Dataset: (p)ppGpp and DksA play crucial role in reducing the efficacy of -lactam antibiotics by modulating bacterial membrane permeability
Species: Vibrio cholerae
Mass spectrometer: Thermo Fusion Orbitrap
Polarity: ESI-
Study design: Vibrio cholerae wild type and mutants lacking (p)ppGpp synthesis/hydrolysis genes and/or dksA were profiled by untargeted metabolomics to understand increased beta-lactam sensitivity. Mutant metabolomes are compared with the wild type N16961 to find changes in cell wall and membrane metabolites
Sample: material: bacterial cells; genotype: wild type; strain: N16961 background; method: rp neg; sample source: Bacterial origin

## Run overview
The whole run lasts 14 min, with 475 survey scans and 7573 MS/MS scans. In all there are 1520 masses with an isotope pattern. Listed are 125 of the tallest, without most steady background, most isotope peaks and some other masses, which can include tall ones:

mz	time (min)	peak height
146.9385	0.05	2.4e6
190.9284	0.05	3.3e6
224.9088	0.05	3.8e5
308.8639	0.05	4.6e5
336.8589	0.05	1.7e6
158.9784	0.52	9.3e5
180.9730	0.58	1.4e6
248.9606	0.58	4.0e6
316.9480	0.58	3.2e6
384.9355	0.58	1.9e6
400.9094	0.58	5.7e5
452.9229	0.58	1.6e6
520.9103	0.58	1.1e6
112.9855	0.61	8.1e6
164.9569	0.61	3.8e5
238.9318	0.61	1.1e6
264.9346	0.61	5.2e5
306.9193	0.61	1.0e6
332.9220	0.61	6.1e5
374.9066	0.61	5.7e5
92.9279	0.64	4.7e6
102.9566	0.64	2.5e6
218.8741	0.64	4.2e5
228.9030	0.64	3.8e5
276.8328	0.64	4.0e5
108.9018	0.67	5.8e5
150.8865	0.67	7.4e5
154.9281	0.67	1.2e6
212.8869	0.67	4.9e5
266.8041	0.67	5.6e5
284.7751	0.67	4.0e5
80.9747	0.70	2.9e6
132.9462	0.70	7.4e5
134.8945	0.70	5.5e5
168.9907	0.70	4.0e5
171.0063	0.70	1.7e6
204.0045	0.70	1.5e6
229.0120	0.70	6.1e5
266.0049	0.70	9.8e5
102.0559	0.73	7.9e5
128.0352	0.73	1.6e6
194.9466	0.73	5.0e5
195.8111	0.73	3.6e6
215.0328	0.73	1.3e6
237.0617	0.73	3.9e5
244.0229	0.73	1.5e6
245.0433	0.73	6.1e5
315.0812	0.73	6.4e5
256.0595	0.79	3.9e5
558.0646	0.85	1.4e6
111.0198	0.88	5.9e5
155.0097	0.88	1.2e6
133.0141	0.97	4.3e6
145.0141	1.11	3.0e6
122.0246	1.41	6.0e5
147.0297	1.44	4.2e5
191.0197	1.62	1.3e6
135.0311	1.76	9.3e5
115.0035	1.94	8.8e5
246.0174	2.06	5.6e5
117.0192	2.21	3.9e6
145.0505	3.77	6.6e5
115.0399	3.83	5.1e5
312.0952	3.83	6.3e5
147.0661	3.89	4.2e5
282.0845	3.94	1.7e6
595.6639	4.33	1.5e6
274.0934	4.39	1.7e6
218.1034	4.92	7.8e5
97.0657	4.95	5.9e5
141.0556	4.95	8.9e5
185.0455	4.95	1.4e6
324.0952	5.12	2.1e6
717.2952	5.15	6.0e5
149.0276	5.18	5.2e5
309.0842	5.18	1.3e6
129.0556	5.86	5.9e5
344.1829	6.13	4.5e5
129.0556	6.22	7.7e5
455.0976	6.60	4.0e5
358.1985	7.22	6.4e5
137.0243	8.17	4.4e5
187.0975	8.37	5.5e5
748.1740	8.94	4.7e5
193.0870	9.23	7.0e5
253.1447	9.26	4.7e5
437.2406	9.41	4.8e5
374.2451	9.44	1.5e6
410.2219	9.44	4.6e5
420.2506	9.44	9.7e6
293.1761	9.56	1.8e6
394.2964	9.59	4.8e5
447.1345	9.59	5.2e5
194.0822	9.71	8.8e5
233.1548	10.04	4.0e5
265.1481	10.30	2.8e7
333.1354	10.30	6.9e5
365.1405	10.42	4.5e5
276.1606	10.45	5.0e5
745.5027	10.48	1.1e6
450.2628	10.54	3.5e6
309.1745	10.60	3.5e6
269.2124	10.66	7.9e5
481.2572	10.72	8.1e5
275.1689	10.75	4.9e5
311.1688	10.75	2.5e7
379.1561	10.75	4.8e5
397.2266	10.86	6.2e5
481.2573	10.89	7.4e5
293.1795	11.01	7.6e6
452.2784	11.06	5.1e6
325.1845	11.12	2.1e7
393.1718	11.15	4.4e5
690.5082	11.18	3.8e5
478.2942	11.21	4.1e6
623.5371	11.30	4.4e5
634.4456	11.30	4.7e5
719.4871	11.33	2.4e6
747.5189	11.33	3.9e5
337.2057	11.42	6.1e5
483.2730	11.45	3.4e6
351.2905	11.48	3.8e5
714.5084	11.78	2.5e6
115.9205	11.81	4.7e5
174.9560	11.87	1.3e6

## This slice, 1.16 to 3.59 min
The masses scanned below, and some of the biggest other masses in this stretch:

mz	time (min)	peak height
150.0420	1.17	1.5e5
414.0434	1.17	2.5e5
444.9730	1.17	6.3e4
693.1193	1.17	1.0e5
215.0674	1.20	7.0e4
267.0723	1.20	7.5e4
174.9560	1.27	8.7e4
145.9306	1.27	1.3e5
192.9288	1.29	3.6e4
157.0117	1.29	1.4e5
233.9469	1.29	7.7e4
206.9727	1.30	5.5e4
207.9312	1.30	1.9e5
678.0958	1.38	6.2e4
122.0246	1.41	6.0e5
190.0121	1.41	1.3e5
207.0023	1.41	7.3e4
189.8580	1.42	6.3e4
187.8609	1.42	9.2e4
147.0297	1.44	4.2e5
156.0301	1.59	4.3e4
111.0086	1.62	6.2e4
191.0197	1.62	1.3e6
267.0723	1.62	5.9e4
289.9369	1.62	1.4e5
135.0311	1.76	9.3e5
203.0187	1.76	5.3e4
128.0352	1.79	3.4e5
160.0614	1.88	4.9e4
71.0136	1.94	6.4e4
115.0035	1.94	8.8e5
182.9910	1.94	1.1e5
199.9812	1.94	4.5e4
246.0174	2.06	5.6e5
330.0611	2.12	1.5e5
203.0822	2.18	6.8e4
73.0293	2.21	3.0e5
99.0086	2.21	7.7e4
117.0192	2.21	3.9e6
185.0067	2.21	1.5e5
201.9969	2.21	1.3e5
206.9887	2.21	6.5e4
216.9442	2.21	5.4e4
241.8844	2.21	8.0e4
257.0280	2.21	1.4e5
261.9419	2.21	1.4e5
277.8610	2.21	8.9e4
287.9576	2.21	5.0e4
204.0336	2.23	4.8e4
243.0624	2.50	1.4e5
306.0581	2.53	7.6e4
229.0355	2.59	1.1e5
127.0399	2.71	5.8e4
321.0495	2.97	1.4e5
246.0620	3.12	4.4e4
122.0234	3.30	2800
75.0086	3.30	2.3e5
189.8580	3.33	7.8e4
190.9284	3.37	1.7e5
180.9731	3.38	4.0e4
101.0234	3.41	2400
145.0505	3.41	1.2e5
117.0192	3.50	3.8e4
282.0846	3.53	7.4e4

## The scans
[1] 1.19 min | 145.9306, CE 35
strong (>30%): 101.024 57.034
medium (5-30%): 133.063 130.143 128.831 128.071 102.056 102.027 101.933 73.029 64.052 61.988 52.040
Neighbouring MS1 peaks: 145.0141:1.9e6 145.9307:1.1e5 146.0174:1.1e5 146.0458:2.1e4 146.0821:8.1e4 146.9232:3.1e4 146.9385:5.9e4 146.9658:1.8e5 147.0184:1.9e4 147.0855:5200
Reads as inorganic or metal-containing ion. This scan alone may not settle the call. Estimated probability 0.78. The spectrum may be mixed.

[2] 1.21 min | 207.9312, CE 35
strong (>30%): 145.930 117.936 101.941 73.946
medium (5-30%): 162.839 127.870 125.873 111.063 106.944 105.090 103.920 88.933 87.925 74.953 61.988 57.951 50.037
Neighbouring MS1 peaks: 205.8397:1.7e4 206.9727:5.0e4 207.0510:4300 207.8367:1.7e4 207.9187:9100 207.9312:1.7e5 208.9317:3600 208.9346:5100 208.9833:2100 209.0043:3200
Reads as inorganic or metal-containing ion. Estimated probability 0.80.

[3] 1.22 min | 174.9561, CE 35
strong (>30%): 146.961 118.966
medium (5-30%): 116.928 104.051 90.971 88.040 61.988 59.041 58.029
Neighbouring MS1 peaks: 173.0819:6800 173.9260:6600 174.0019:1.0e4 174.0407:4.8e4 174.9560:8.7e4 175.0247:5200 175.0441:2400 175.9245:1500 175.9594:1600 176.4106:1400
Reads as inorganic or metal-containing ion. Estimated probability 0.80.

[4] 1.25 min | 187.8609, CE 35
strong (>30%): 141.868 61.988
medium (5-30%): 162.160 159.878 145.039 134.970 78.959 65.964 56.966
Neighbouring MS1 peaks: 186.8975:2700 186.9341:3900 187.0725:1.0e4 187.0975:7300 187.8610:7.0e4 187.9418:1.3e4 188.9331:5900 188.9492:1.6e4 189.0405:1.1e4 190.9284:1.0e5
Reads as inorganic or metal-containing ion. This scan alone may not settle the call. Estimated probability 0.78.

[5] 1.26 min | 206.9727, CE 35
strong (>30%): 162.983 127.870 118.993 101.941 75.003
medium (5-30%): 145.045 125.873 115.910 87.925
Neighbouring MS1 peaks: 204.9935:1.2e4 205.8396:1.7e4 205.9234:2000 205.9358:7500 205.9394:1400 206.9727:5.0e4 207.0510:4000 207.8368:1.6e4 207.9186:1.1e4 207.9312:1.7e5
Reads as inorganic or metal-containing ion. Estimated probability 0.80.

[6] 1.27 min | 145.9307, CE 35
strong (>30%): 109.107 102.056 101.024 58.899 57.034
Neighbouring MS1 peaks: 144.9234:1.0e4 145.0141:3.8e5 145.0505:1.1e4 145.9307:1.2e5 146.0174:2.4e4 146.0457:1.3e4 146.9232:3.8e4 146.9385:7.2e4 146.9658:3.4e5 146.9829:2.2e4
Reads as inorganic or metal-containing ion. This scan alone may not settle the call. Estimated probability 0.78.

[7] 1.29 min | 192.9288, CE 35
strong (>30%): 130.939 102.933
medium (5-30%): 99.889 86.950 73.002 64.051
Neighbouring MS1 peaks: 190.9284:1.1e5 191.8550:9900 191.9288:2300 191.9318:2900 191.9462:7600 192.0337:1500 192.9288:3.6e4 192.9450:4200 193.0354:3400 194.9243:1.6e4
Reads as inorganic or metal-containing ion. Estimated probability 0.80.

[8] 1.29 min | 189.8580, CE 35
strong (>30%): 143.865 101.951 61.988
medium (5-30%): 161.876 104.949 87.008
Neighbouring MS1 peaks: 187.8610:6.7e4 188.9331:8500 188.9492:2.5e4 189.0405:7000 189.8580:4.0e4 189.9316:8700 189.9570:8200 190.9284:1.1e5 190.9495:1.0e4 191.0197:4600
Reads as inorganic or metal-containing ion. This scan alone may not settle the call. Estimated probability 0.78.

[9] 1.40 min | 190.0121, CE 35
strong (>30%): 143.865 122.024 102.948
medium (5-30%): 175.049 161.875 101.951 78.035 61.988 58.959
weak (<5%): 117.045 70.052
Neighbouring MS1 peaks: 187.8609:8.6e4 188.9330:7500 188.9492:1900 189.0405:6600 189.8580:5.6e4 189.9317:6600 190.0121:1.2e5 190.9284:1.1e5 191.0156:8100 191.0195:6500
The ion is C7H5NNaO4-. This ion alone may not settle the call. Estimated probability 0.98.
Fragment ions:
  78.035 C5H4N- (C2HNaO4 lost)
  122.024 C6H4NO2- (CHNaO2 lost)

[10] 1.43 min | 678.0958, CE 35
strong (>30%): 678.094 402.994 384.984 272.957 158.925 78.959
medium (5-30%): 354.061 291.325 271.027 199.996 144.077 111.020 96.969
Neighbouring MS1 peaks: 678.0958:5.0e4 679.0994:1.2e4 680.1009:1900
Likely formula C20H31N3O19P2 ([M-H]-, ion C20H30N3O19P2-). Estimated probability 0.98. Class: Pyrimidine nucleotides.
Fragment ions:
  78.959 O3P-
  96.969 H2O4P-
  111.020 C4H3N2O2-
  144.077 C5H10N3O2-
  199.996 C3H7NO7P-
  271.027 C13H8N2O3P-
  354.061 C18H12NO7-
  678.094 C20H30N3O19P2- precursor
Possible structures for C20H31N3O19P2 [M-H]- (probability):
  UDP-N-acetylmuramic acid, CC(=O)NC1C(OP(=O)(O)OP(=O)(O)OCC2OC(n3ccc(=O)[nH]c3=O)C(O)C2O)OC(CO)C(O)C1OC(C)C(=O)O 52%
  CC(=O)NC1C(OP(=O)(O)OP(=O)(O)OCC2OC(n3ccc(=O)[nH]c3=O)C(O)C2O)OC(CO)C(O)C1OC(=O)CCO 7%
  none of these 41%

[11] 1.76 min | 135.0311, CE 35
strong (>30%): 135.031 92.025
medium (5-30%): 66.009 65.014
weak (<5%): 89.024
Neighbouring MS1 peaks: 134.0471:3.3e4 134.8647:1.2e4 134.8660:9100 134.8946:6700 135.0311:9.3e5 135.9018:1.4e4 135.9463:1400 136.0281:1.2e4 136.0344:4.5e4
The ion is C5H3N4O-. Estimated probability 1.00. Class: Imidazopyrimidines.
Fragment ions:
  65.014 C3HN2- (C2H2N2O lost)
  92.025 C4H2N3- (HNCO lost)
  135.031 C5H3N4O- precursor

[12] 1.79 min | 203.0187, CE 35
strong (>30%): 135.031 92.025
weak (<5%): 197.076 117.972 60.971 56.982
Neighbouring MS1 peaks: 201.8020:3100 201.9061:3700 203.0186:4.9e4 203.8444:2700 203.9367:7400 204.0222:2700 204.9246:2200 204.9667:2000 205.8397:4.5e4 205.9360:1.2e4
The ion is C6H4N4NaO3-. Estimated probability 0.98. Class: Imidazopyrimidines. This ion alone may not settle the call.
Fragment ions:
  92.025 C4H2N3- (C2H2NNaO3 lost)
  135.031 C5H3N4O- (CHNaO2 lost)

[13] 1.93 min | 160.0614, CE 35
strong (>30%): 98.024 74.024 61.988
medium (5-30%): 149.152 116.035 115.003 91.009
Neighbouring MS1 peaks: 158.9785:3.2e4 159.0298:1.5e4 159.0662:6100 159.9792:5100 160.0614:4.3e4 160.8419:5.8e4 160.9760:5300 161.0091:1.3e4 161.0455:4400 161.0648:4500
The ion is C6H10NO4-. Estimated probability 1.00. Class: Carboxylic acids and derivatives.
Fragment ions:
  74.024 C2H4NO2- (C4H6O2 lost)
  98.024 C4H4NO2- (C2H6O2 lost)
  115.003 C4H3O4- (C2H7N lost)
  116.035 C4H6NO3- (C2H4O lost)

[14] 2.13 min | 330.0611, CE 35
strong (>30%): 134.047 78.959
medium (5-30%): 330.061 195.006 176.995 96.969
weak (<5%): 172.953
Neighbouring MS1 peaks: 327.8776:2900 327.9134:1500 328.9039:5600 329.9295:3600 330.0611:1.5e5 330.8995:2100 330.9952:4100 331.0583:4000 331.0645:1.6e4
C10H14N5O6P, seen as [M-H]-. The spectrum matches Deoxyadenosine monophosphate, Nc1ncnc2c1ncn2C1CC(O)C(COP(=O)(O)O)O1 (MSI level 2).
Fragment ions:
  78.959 O3P- metaphosphate
  96.969 H2O4P- dihydrogen phosphate
  134.047 C5H4N5- deprotonated adenine
  176.995 C5H6O5P- (C5H7N5O lost)
  195.006 C5H8O6P- (C5H5N5 lost)
  330.061 C10H13N5O6P- precursor

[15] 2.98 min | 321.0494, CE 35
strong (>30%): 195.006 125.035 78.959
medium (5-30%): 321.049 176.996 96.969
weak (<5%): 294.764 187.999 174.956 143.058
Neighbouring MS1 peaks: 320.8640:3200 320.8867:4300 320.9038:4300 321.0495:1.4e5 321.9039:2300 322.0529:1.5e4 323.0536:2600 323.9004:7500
C10H15N2O8P, seen as [M-H]-. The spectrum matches Thymidine 5'-monophosphate, Cc1cn(C2CC(O)C(COP(=O)(O)O)O2)c(=O)[nH]c1=O (MSI level 2).
Fragment ions:
  78.959 O3P- metaphosphate
  96.969 H2O4P- dihydrogen phosphate
  125.035 C5H5N2O2- (C5H9O6P lost)
  176.996 C5H6O5P- (C5H8N2O3 lost)
  195.006 C5H8O6P- (C5H6N2O2 lost)
  321.049 C10H14N2O8P- precursor

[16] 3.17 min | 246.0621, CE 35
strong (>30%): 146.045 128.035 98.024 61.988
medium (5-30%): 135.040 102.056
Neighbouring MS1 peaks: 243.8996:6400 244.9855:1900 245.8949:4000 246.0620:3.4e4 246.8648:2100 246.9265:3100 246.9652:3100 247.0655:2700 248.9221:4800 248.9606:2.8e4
The ion is C9H12NO7-. Estimated probability 1.00. Class: Carboxylic acids and derivatives.
Fragment ions:
  98.024 C4H4NO2- (C5H8O5 lost)
  102.056 C4H8NO2- (C5H4O5 lost)
  128.035 C5H6NO3- (C4H6O4 lost)
  146.045 C5H8NO4- (C4H4O3 lost)

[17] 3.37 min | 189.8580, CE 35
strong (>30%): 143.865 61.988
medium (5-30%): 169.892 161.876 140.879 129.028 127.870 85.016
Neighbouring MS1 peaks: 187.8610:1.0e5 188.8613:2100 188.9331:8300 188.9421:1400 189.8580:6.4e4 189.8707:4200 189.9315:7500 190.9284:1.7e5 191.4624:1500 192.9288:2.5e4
Reads as inorganic or metal-containing ion. This scan alone may not settle the call. Estimated probability 0.78.

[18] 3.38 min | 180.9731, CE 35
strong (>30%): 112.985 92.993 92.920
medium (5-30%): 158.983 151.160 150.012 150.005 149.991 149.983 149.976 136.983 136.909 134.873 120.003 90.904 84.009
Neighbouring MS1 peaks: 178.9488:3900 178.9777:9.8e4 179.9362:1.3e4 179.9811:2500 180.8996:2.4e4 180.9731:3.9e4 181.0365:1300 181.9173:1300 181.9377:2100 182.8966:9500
Ion formula probably C3HF3NaO4-. This ion alone may not settle the call. Some main peaks are unassigned, so the spectrum may be mixed.

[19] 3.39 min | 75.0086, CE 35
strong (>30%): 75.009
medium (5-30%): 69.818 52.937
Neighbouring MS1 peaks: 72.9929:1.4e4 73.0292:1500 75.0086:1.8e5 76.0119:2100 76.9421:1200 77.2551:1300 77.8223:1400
The ion is C2H3O3-. This scan alone may not settle the call.

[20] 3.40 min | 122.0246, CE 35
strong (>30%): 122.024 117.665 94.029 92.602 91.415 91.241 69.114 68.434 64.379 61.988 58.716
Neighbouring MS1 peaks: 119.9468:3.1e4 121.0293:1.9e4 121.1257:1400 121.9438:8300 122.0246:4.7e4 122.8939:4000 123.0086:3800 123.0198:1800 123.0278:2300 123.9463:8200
Ion formula probably C6H4NO2-. Some main peaks are unassigned, so the spectrum may be mixed.

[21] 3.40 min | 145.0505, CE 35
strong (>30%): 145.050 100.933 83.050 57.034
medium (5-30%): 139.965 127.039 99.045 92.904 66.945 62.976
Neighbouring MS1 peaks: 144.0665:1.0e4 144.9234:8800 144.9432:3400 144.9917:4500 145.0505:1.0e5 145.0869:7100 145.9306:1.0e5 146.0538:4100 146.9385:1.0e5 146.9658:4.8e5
The ion is C6H9O4-.

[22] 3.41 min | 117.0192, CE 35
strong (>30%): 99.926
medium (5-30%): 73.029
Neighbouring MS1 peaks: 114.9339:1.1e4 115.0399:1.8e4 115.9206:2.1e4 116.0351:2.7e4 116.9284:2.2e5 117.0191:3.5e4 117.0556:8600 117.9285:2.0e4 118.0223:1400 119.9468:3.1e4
Likely formula C4H6O4 ([M-H]-, ion C4H5O4-). Some main peaks are unassigned, so the spectrum may be mixed. The spectrum may be mixed.

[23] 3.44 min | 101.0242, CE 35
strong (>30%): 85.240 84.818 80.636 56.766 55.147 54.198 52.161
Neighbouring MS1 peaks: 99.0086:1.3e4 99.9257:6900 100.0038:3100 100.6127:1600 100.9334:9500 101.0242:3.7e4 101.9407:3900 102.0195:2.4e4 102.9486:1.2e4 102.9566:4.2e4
The ion is C4H5O3-. May be an in-source fragment. Some main peaks are unassigned, so the spectrum may be mixed.

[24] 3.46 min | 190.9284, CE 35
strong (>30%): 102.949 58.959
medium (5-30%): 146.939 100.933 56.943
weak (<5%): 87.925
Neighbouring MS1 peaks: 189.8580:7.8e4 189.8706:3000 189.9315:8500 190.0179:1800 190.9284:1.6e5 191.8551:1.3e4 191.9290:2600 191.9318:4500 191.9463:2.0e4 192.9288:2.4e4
Reads as inorganic or metal-containing ion. Estimated probability 0.80.

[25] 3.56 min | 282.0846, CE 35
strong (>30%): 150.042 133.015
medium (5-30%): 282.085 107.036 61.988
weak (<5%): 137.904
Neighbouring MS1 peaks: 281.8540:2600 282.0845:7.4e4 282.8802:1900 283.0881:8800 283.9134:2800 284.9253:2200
The ion is C10H12N5O5-. Estimated probability 1.00. Class: Purine nucleosides.
Fragment ions:
  107.036 C4H3N4- (C6H9NO5 lost)
  150.042 C5H4N5O- (C5H8O4 lost)
  282.085 C10H12N5O5- precursor

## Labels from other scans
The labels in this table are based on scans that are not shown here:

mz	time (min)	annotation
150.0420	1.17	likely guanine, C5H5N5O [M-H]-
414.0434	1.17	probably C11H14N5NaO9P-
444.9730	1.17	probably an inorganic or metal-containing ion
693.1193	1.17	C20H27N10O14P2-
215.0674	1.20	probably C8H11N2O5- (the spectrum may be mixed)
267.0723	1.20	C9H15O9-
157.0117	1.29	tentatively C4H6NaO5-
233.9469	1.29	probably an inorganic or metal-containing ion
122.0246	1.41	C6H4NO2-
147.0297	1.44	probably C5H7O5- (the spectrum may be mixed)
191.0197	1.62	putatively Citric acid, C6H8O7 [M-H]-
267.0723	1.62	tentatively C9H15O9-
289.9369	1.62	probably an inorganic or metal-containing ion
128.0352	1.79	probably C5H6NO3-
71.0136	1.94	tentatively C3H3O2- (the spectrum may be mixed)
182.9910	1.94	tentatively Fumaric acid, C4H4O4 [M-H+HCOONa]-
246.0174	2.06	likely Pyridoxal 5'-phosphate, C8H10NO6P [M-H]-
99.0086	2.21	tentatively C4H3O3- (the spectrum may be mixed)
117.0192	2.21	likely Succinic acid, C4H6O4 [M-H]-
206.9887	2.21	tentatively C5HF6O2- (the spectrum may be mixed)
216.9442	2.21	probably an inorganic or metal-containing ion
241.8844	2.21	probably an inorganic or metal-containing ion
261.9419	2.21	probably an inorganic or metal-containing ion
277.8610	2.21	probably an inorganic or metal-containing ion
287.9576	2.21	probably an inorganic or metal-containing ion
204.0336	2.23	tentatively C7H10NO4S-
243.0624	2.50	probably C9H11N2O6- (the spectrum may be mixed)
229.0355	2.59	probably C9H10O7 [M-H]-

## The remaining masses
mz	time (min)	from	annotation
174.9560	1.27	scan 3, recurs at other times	probably an inorganic or metal-containing ion (perhaps background, or a peak's tail)
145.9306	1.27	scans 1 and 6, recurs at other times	probably an inorganic or metal-containing ion (perhaps background, or a peak's tail)
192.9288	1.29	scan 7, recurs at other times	probably an inorganic or metal-containing ion (perhaps background, or a peak's tail)
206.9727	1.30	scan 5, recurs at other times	probably an inorganic or metal-containing ion (perhaps background, or a peak's tail)
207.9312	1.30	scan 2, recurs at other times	probably an inorganic or metal-containing ion (perhaps background, or a peak's tail)
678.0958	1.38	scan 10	probably C20H31N3O19P2 [M-H]-
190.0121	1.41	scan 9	probably C7H5NNaO4-
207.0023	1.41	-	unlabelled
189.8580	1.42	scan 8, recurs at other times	probably an inorganic or metal-containing ion (perhaps background, or a peak's tail)
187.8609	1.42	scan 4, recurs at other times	probably an inorganic or metal-containing ion (perhaps background, or a peak's tail)
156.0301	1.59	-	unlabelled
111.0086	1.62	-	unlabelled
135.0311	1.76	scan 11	C5H3N4O-
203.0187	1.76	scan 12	probably C6H4N4NaO3-
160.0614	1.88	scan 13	C6H10NO4-
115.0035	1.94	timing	probably [M-H]- of the molecule that gives 182.9910 (tentatively Fumaric acid)
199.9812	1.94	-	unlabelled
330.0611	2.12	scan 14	putatively Deoxyadenosine monophosphate, C10H14N5O6P [M-H]-
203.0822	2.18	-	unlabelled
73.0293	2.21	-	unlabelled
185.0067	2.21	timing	probably [M-H+HCOONa]- of the molecule that gives 117.0192 (likely Succinic acid)
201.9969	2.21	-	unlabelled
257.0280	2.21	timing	probably [2M+Na-2H]- of the molecule that gives 117.0192 (likely Succinic acid)
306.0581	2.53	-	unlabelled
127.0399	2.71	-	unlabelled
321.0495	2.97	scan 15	putatively Thymidine 5'-monophosphate, C10H15N2O8P [M-H]-
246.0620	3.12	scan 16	C9H12NO7-
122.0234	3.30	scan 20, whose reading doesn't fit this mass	unlabelled
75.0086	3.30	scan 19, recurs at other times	probably C2H3O3- (perhaps background, or a peak's tail)
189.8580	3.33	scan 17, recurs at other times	probably an inorganic or metal-containing ion (perhaps background, or a peak's tail)
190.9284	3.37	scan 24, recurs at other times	probably an inorganic or metal-containing ion (perhaps background, or a peak's tail)
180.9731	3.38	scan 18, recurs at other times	tentatively C3HF3NaO4- (the spectrum may be mixed) (perhaps background, or a peak's tail)
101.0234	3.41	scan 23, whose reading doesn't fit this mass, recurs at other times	unlabelled (perhaps background, or a peak's tail)
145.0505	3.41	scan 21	probably C6H9O4-
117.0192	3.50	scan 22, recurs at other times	probably C4H6O4 [M-H]- (the spectrum may be mixed) (perhaps background, or a peak's tail)
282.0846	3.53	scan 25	C10H12N5O5-

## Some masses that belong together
- At 1.94 min, 2 masses probably come from one molecule, tentatively Fumaric acid (C4H4O4): 182.9910 [M-H+HCOONa]- and 115.0035 [M-H]-.
- At 2.21 min, 3 masses probably come from one molecule, likely Succinic acid (C4H6O4): 117.0192 [M-H]-, 185.0067 [M-H+HCOONa]- and 257.0280 [2M+Na-2H]-.